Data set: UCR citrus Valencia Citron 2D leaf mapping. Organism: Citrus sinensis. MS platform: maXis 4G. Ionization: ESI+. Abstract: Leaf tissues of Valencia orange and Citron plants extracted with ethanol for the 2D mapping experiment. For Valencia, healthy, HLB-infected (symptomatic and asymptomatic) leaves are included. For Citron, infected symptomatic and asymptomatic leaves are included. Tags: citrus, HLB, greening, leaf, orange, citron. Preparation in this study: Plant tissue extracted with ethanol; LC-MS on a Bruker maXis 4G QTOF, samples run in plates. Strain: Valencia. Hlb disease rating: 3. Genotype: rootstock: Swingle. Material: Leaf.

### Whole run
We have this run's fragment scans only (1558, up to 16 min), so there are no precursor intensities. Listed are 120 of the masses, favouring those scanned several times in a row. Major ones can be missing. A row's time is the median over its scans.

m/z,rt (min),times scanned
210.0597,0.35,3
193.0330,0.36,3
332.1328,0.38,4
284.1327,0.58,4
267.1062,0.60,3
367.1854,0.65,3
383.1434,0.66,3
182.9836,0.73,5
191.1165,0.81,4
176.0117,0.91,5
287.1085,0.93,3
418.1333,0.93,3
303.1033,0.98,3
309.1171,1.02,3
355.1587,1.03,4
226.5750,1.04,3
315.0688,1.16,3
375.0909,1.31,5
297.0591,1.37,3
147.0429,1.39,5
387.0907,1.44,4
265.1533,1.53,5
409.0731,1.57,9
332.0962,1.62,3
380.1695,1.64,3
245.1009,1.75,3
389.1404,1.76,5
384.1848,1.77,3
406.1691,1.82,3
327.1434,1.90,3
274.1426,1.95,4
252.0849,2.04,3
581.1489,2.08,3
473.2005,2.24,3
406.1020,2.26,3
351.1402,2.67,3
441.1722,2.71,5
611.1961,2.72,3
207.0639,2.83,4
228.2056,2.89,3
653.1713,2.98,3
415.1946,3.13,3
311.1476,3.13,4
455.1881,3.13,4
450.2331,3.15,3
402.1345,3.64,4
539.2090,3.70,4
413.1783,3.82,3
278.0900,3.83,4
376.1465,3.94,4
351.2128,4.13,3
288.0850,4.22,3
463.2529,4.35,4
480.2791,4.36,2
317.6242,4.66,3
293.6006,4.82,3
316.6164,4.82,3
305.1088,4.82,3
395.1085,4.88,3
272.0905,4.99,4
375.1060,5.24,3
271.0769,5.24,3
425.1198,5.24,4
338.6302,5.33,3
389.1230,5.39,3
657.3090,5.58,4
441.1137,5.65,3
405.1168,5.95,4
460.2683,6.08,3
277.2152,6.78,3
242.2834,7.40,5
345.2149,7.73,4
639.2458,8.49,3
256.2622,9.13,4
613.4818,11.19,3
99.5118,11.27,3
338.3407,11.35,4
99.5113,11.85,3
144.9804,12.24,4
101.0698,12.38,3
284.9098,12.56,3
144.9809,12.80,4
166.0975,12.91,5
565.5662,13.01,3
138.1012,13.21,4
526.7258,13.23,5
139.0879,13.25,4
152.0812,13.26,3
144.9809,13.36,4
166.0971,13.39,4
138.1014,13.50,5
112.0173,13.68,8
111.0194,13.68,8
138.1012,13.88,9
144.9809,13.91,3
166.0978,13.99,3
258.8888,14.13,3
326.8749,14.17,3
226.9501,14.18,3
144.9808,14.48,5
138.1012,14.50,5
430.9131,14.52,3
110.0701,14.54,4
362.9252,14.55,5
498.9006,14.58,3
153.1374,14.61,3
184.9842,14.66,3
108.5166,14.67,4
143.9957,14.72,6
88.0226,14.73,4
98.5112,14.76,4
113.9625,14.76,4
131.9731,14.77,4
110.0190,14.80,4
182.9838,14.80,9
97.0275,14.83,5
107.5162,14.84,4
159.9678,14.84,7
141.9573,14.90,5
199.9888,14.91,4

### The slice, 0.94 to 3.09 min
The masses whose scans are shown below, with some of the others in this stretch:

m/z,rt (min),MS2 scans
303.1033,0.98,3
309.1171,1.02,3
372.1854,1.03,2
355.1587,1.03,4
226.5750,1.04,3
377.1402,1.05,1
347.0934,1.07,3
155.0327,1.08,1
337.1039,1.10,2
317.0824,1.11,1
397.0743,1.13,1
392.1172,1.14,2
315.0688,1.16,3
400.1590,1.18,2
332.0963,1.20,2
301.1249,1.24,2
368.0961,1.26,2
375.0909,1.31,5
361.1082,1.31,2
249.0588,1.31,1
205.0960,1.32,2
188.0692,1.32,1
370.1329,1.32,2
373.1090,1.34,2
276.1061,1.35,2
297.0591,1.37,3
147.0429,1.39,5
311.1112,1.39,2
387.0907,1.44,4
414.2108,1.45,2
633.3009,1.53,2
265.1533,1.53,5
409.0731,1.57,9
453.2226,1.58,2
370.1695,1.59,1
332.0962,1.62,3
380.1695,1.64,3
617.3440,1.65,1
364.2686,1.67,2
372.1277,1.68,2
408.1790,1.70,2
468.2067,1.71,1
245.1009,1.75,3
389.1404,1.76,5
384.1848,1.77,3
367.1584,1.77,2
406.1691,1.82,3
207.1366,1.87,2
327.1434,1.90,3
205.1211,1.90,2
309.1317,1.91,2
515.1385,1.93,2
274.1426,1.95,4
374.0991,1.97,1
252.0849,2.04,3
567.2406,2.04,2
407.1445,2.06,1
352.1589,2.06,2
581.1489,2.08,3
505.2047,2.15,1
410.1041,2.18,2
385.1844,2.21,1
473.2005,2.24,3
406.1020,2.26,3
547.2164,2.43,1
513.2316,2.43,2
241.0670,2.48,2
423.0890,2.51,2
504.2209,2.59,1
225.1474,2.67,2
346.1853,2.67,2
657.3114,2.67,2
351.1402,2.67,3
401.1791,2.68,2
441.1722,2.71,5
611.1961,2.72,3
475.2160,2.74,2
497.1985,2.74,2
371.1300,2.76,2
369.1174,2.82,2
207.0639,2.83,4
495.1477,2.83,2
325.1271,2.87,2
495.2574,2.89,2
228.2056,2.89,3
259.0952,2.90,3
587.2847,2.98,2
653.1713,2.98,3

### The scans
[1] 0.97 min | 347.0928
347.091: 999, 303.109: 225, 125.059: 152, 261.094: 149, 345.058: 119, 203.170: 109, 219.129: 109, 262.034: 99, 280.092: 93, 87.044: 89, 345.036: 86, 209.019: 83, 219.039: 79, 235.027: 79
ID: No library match. No confident formula. Small ions: 87.044 C4H7O2+.

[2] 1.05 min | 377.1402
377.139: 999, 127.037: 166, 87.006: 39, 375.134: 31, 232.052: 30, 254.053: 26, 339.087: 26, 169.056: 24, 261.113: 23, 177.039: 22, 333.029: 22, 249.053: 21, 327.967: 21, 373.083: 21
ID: Composition C14H26NaO10+; not identified further. This ion alone may not settle the call.

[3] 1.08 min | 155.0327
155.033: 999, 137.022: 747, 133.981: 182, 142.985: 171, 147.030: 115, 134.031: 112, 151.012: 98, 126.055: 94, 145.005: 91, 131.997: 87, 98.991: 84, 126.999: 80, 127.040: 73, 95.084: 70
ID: Composition C7H7O4+; not identified further. A better scan would help confirm this.

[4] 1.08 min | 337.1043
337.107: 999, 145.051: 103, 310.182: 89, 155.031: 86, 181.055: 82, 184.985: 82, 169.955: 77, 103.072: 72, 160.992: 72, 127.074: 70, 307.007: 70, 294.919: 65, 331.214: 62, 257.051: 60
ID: Composition C18H18NaO5+; not identified further. This ion alone may not settle the call.

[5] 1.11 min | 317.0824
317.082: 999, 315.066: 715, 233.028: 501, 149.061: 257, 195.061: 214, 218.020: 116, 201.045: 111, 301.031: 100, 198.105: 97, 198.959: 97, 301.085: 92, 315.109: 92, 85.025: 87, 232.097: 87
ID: Best ion formula, uncertain: C11H18NaO9+. This ion alone may not settle the call.

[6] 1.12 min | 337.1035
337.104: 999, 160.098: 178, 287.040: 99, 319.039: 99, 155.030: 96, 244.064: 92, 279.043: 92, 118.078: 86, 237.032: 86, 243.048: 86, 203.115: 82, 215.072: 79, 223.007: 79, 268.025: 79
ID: Composition C18H18NaO5+; not identified further. This ion alone may not settle the call.

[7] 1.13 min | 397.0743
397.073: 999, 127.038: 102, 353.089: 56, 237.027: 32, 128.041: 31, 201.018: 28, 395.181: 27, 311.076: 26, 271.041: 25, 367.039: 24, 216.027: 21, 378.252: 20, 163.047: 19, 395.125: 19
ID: Best ion formula, uncertain: C15H18NaO11+. A better scan would help confirm this.

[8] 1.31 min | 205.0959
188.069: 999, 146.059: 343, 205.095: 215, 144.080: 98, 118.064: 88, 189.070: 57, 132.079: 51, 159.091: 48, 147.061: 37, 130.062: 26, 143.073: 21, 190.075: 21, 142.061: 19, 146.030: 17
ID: Tryptophan, C11H12N2O2, [M+H]+, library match (level 2). SMILES NC(Cc1c[nH]c2ccccc12)C(=O)O The isomer O=C(O)CNCc1c[nH]c2ccccc12 fits about as well.
Peaks:
- 205.095 precursor
- 188.069 C11H10NO2+ (loss of NH3)
- 159.091 C10H11N2+ (loss of CH2O2)
- 146.059 C9H8NO+ (loss of C2H5NO)
- 144.080 C10H10N+ (loss of CH3NO2)
- 132.079 C9H10N+ (loss of C2H3NO2)
- 118.064 C8H8N+ (loss of C3H5NO2)

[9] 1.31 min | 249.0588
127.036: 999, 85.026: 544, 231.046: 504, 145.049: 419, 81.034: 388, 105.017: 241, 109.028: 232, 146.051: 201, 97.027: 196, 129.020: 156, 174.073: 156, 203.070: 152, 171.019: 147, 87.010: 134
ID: Comes out with scan 8, and together they fit one molecule, C11H12N2O2, as [M+H]+ there and [M+2Na-H]+ here. From this scan alone: Best ion formula, uncertain: C9H13O8+. A better scan would help confirm this. Some main peaks are unassigned, so the spectrum may be mixed.

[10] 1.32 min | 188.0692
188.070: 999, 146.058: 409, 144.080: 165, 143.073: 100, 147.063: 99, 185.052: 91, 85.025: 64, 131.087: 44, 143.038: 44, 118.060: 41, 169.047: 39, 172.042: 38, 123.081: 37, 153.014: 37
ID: Elutes with scan 8, and together they fit one molecule, C11H12N2O2, as [M+H]+ there and [M+H-NH3]+ here. The ion is then C11H10NO2+.

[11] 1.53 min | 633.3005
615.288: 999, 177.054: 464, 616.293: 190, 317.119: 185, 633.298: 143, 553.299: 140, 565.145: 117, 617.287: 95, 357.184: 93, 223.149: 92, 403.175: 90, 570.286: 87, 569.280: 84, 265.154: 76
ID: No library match. Formula candidates: C32H45N2O11+ 0.25. Neutral losses: H2O to 615.288.

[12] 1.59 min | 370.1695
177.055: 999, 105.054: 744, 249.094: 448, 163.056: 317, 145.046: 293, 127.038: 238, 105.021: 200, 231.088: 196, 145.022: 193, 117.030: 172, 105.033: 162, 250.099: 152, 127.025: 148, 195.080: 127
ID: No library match. No confident formula. Small ions: 105.054 C4H9O3+.

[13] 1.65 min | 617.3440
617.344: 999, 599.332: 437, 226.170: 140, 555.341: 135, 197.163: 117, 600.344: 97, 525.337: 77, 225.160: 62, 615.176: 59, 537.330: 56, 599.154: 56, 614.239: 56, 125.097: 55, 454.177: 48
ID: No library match. Formula candidates: C33H49N2O9+ 0.25. Neutral losses: H2O to 599.332. Small ions: 125.097 C8H13O+.

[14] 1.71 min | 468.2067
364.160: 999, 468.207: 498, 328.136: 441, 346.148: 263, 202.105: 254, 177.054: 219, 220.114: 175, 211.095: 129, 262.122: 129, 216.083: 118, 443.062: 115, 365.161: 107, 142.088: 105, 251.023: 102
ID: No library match. No confident formula.

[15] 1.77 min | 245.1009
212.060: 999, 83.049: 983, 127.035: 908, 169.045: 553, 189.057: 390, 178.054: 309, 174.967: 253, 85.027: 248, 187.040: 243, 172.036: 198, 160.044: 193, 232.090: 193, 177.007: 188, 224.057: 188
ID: Best ion formula, uncertain: C11H17O6+. A better scan would help confirm this. Some main peaks are unassigned, so the spectrum may be mixed.

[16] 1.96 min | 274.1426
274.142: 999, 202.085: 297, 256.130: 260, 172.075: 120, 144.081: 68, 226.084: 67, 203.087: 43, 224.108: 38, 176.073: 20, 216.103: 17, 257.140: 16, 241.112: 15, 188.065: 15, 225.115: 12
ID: Likely formula C16H19NO3 ([M+H]+, ion C16H20NO3+). Confidence 0.92.
Peaks:
- 274.142 precursor
- 226.084 C14H12NO2+
- 224.108 C15H14NO+
- 216.103 C13H14NO2+ (loss of C3H6O)
- 202.085 C12H12NO2+ (loss of C4H8O)
- 172.075 C11H10NO+ (loss of C5H10O2)
- 144.081 C10H10N+ (loss of C6H10O3)
Ranked candidates:
- COc1c(CC2OC2(C)C)c(=O)n(C)c2ccccc12 as [M+H]+: 0.14
- Edulinine, COc1c(CC(O)C(C)(C)O)c(=O)n(C)c2ccccc12 as [M+H-H2O]+: 0.11
- Orijanone, COc1c(CC(=O)C(C)C)c(=O)n(C)c2ccccc12 as [M+H]+: 0.11
- COc1c2c(nc3c(C)cccc13)OC(C(C)(C)O)C2 as [M+H]+ (in silico): 0.06
- none of these: 0.58

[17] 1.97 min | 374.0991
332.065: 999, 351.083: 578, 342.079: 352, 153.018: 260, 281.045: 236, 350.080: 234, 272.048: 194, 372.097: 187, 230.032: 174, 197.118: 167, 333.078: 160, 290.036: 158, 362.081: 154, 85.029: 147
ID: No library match. No confident formula. Small ions: 85.029 C4H5O2+.

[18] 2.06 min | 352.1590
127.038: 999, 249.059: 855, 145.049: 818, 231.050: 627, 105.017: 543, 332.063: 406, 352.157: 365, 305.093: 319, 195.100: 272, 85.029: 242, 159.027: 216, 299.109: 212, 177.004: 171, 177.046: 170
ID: Likely formula C14H22O9 ([M+NH4]+, ion C14H26NO9+). Confidence 0.95.
Peaks:
- 352.157 precursor
- 299.109 C14H19O7+ (loss of 2 H2O + NH3)
- 249.059 C9H13O8+ (loss of C5H13NO)
- 177.004 C5H5O7+ (loss of C9H21NO2)
- 145.049 C6H9O4+
- 127.038 C6H7O3+
- 105.017 C3H5O4+
- 85.029 C4H5O2+
Ranked candidates for C14H22O9 [M+NH4]+:
- CC(C)=CCOC1OC(COC(=O)CC(=O)O)C(O)C(O)C1O (in silico): 0.08
- C=CC(C)(C)OC1OC(COC(=O)CC(=O)O)C(O)C(O)C1O (in silico): 0.03
- none of these: 0.89

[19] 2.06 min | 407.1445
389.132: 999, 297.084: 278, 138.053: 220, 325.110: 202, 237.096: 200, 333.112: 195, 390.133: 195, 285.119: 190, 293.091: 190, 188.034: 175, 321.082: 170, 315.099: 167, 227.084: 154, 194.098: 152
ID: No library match. No confident formula. Neutral losses: H2O to 389.132.

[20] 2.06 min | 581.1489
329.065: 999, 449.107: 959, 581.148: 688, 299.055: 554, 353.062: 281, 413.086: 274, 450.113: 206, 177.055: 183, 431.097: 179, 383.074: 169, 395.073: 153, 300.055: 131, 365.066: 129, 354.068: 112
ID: Formula C26H28O15, ion [M+H]+. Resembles 2''-O-beta-D-Xylopyranosylorientin (O=c1cc(-c2ccc(O)c(O)c2)oc2c(C3OC(CO)C(O)C(O)C3OC3OCC(O)C(O)C3O)c(O)cc(O)c12) but not peak for peak; possibly an isomer.
Peaks:
- 581.148 precursor
- 449.107 C21H21O11+ (loss of C5H8O4)
- 431.097 C21H19O10+ (loss of C5H10O5)
- 413.086 C21H17O9+ (loss of C5H12O6)
- 383.074 C20H15O8+ (loss of C6H14O7)
- 329.065 C17H13O7+
- 299.055 C16H11O6+

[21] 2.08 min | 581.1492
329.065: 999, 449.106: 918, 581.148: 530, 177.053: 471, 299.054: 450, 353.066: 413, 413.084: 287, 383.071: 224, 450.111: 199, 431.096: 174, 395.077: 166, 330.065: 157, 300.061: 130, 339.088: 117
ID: Level 3: C26H28O15 | [M+H]+ | 2''-O-beta-D-Xylopyranosylorientin or isomer | O=c1cc(-c2ccc(O)c(O)c2)oc2c(C3OC(CO)C(O)C(O)C3OC3OCC(O)C(O)C3O)c(O)cc(O)c12.
Peaks:
- 581.148 precursor
- 449.106 C21H21O11+ (loss of C5H8O4)
- 431.096 C21H19O10+ (loss of C5H10O5)
- 413.084 C21H17O9+ (loss of C5H12O6)
- 353.066 C19H13O7+
- 339.088 C19H15O6+
- 329.065 C17H13O7+
- 299.054 C16H11O6+

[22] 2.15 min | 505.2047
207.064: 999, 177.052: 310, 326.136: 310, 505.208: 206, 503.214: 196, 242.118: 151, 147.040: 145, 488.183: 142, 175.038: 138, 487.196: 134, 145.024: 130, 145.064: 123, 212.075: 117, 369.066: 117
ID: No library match. Formula candidates: C25H28F3N4O4+ 0.09. Neutral losses: H2O to 487.196.

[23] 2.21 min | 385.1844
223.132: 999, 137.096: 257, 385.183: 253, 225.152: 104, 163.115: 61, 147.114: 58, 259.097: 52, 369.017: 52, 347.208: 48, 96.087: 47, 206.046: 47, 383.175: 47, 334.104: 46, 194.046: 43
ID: Likely formula C19H28O8 ([M+H]+, ion C19H29O8+). A better scan would help confirm this. Confidence 0.71.
Peaks:
- 385.183 precursor
- 223.132 C13H19O3+ (loss of C6H10O5)
- 137.096 C9H13O+

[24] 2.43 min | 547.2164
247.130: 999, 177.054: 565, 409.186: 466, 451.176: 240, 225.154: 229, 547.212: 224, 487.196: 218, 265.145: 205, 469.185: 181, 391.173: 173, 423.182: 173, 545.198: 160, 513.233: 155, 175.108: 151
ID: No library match. No confident formula. Neutral losses: C2H4O2 to 487.196.

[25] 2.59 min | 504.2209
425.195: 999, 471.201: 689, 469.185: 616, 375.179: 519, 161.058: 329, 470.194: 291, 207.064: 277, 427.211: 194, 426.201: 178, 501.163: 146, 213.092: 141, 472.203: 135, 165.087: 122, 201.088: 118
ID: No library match. Formula candidates: C24H35NNaO9+ 0.09. Neutral losses: H2O + NH3 to 469.185, C5H7NO3 to 375.179.

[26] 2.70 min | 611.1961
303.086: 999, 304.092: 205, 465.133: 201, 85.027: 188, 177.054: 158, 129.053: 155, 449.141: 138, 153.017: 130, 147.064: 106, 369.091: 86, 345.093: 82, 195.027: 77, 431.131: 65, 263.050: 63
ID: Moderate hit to Hesperidin, COc1ccc(C2CC(=O)c3c(O)cc(OC4OC(COC5OC(C)C(O)C(O)C5O)C(O)C(O)C4O)cc3O2)cc1O; C28H34O15 as [M+H]+. The formula is firmer than the structure. Alternative with the same formula: Neohesperidin (COc1ccc(C2CC(=O)c3c(O)cc(OC4OC(CO)C(O)C(O)C4OC4OC(C)C(O)C(O)C4O)cc3O2)cc1O). Belongs to Phenylpropanoids and polyketides / Flavonoids.
Peaks:
- 449.141 C22H25O10+ (loss of C6H10O5)
- 431.131 C22H23O9+ (loss of C6H12O6)
- 303.086 C16H15O6+
- 195.027 C9H7O5+
- 177.054 C10H9O3+
- 153.017 C7H5O4+
- 147.064 C6H11O4+
- 129.053 C6H9O3+

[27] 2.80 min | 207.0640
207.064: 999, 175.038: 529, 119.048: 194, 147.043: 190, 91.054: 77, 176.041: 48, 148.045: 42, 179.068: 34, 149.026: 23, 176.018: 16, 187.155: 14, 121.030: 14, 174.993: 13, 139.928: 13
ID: Composition C11H11O4+; not identified further. Confidence 1.00. Likely class: Cinnamic acids and derivatives. Possibly formed in the source.
Peaks:
- 207.064 precursor
- 179.068 C10H11O3+ (loss of CO)
- 175.038 C10H7O3+ (loss of CH4O)
- 147.043 C9H7O2+ (loss of C2H4O2)
- 119.048 C8H7O+ (loss of C3H4O3)
- 91.054 C7H7+ (loss of C4H4O4)

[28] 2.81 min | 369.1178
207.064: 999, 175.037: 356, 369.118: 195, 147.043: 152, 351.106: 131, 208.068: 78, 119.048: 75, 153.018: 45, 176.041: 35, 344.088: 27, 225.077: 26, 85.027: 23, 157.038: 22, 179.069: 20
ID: Composition C17H21O9+; not identified further. Confidence 1.00. Likely class: Cinnamic acids and derivatives.
Peaks:
- 369.118 precursor
- 351.106 C17H19O8+ (loss of H2O)
- 207.064 C11H11O4+ (loss of C6H10O5)
- 175.037 C10H7O3+ (loss of C7H14O6)
- 153.018 C7H5O4+
- 147.043 C9H7O2+
- 119.048 C8H7O+

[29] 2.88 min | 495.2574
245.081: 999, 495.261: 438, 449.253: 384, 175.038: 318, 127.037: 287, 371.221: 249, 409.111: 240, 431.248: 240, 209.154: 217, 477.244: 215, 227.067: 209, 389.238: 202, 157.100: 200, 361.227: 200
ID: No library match. No confident formula. Neutral losses: H2O to 477.244, CH2O2 to 449.253.

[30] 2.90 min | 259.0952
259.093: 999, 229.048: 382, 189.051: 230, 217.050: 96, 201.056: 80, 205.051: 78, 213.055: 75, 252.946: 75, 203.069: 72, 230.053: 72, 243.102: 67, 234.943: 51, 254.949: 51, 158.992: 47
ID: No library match. No confident formula. Neutral losses: C3H6 to 217.050, C2H6O to 213.055.

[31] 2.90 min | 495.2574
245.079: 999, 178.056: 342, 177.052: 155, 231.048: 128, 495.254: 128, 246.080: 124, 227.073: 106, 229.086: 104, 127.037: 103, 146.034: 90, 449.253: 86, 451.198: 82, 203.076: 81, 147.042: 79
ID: Best ion formula, uncertain: C26H39O9+. The call may need more than this one scan. Confidence 0.59.
Peaks:
- 495.254 precursor
- 451.198 C23H31O9+ (loss of C3H8)
- 449.253 C25H37O7+ (loss of CH2O2)
- 245.079 C14H13O4+
- 231.048 C9H11O7+
- 229.086 C14H13O3+

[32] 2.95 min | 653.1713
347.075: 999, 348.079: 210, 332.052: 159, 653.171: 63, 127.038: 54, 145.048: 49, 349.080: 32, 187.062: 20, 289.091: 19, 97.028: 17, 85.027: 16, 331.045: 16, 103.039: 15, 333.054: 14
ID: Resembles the [M+H]+ spectrum of Spinacetin 3-gentiobioside (COc1cc(-c2oc3cc(O)c(OC)c(O)c3c(=O)c2OC2OC(COC3OC(CO)C(O)C(O)C3O)C(O)C(O)C2O)ccc1O, m/z 671.1818); the precursor differs by -H2O. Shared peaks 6, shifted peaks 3. Ion formula C29H33O17+. Probably water lost: an anhydro form, or an in-source dehydration ion of the same compound; the site is not known. The scaffold is a hypothesis.
Peaks:
- 653.171 precursor
- 347.075 C17H15O8+
- 331.045 C16H11O8+
- 145.048 C6H9O4+
- 127.038 C6H7O3+
- 97.028 C5H5O2+
- 85.027 C4H5O2+

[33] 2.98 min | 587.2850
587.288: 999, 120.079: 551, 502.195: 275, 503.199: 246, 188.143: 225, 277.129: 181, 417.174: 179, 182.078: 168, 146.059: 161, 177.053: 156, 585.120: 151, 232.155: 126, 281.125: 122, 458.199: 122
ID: Likely formula C33H38N4O6 ([M+H]+, ion C33H39N4O6+). A better scan would help confirm this. Confidence 0.72.
Peaks:
- 587.288 precursor
- 502.195 C28H28N3O6+ (loss of C5H11N)
- 417.174 C20H25N4O6+ (loss of C13H14)
- 281.125 C12H17N4O4+
- 277.129 C13H17N4O3+
- 232.155 C11H22NO4+
- 188.143 C13H18N+
- 146.059 C9H8NO+

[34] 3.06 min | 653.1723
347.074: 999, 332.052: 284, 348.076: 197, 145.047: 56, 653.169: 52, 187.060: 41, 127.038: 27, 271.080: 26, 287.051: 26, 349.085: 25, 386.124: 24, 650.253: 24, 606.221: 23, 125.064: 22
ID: Composition C29H33O17+; not identified further. Confidence 1.00.
Peaks:
- 653.169 precursor
- 347.074 C17H15O8+
- 187.060 C8H11O5+

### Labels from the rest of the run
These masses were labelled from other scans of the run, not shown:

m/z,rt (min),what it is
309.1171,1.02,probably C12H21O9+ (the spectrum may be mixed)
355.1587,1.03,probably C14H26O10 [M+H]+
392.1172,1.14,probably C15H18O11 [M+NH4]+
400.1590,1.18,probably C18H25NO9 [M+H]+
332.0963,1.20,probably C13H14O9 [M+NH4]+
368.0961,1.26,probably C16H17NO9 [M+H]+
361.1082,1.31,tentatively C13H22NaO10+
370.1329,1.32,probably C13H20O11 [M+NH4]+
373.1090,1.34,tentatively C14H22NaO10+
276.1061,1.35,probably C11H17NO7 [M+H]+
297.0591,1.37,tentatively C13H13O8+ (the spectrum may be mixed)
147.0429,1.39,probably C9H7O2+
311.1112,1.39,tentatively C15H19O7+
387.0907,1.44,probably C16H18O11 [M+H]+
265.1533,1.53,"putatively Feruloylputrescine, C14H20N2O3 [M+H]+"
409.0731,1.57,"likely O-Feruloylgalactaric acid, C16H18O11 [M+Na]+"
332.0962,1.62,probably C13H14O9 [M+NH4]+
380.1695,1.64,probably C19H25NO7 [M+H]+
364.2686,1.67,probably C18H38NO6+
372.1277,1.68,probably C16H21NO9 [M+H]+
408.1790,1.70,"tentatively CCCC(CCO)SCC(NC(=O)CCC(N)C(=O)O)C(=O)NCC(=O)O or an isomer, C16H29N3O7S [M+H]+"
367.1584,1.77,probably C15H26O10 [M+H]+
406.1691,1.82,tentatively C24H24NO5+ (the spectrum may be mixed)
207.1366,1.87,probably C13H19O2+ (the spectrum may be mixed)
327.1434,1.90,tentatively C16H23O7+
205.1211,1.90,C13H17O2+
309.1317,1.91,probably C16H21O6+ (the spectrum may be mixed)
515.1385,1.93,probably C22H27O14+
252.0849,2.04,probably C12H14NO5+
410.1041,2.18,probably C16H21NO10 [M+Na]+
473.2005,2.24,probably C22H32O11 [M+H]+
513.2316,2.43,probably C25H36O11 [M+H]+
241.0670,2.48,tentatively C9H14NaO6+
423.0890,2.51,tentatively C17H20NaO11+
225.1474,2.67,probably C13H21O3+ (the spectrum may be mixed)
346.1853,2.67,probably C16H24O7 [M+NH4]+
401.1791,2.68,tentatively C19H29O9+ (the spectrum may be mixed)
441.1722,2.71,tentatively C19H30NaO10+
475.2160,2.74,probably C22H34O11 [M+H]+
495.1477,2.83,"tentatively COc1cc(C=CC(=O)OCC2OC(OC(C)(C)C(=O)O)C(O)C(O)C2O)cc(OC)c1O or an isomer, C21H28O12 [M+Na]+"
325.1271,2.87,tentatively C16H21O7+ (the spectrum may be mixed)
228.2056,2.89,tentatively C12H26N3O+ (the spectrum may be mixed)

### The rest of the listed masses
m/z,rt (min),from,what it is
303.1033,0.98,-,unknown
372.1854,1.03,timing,probably [M+NH4]+ of the molecule that gives 355.1587 (C14H26O10)
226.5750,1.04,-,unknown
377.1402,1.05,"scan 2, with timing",probably [M+Na]+ of the molecule that gives 355.1587 (C14H26O10)
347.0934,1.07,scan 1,unknown
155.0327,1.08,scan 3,probably C7H7O4+
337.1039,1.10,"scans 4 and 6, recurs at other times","probably C18H18NaO5+ (perhaps background, or a peak's tail)"
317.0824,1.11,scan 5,tentatively C11H18NaO9+
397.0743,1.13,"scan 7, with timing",probably [M+Na]+ of the molecule that gives 392.1172 (C15H18O11)
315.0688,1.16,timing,probably [M+H]+ of the molecule that gives 332.0963 (C13H14O9)
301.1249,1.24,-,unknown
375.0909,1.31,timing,probably [M+Na]+ of the molecule that gives 370.1329 (C13H20O11)
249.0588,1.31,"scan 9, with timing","tentatively C9H13O8+ (the spectrum may be mixed), though it may just be [M+2Na-H]+ of the molecule that gives 205.0960 (putatively Tryptophan or an isomer)"
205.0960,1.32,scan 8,"putatively Tryptophan or an isomer, C11H12N2O2 [M+H]+"
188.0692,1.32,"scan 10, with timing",probably [M+H-NH3]+ of the molecule that gives 205.0960 (putatively Tryptophan or an isomer)
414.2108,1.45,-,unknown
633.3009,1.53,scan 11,unknown
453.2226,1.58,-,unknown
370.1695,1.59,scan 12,unknown
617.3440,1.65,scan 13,unknown
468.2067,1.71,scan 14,unknown
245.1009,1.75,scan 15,tentatively C11H17O6+ (the spectrum may be mixed)
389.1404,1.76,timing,probably [M+Na]+ of the molecule that gives 367.1584 (C15H26O10)
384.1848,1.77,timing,probably [M+NH4]+ of the molecule that gives 367.1584 (C15H26O10)
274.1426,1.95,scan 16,probably C16H19NO3 [M+H]+
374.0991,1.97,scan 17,unknown
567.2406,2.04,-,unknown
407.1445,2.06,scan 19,unknown
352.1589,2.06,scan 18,probably C14H22O9 [M+NH4]+
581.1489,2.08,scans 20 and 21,"tentatively 2''-O-beta-D-Xylopyranosylorientin or an isomer, C26H28O15 [M+H]+"
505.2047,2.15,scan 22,unknown
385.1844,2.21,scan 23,probably C19H28O8 [M+H]+
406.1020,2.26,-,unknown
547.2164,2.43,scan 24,unknown
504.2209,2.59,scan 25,unknown
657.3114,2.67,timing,probably [2M+H]+ of the molecule that gives 346.1853 (C16H24O7)
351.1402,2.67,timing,probably [M+Na]+ of the molecule that gives 346.1853 (C16H24O7)
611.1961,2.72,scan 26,"tentatively Hesperidin or an isomer, C28H34O15 [M+H]+"
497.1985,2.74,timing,probably [M+Na]+ of the molecule that gives 475.2160 (C22H34O11)
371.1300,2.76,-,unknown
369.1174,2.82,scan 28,C17H21O9+
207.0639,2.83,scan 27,C11H11O4+
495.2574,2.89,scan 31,tentatively C26H39O9+
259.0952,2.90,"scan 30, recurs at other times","unknown (perhaps background, or a peak's tail)"
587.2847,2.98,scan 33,probably C33H38N4O6 [M+H]+
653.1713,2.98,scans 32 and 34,C29H33O17+

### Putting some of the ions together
- At 1.03 min, 3 masses probably come from one molecule, C14H26O10: 355.1587 [M+H]+, 377.1402 [M+Na]+ and 372.1854 [M+NH4]+.
- At 1.14 min, 2 masses probably come from one molecule, C15H18O11: 392.1172 [M+NH4]+ and 397.0743 [M+Na]+.
- At 1.20 min, 2 masses probably come from one molecule, C13H14O9: 332.0963 [M+NH4]+ and 315.0688 [M+H]+.
- At 1.32 min, 2 masses probably come from one molecule, putatively Tryptophan or an isomer (C11H12N2O2): 205.0960 [M+H]+ and 188.0692 [M+H-NH3]+.
- At 1.32 min, 2 masses probably come from one molecule, C13H20O11: 370.1329 [M+NH4]+ and 375.0909 [M+Na]+.
- At 1.77 min, 3 masses probably come from one molecule, C15H26O10: 367.1584 [M+H]+, 389.1404 [M+Na]+ and 384.1848 [M+NH4]+.
- At 2.67 min, 3 masses probably come from one molecule, C16H24O7: 346.1853 [M+NH4]+, 351.1402 [M+Na]+ and 657.3114 [2M+H]+.
- At 2.74 min, 2 masses probably come from one molecule, C22H34O11: 475.2160 [M+H]+ and 497.1985 [M+Na]+.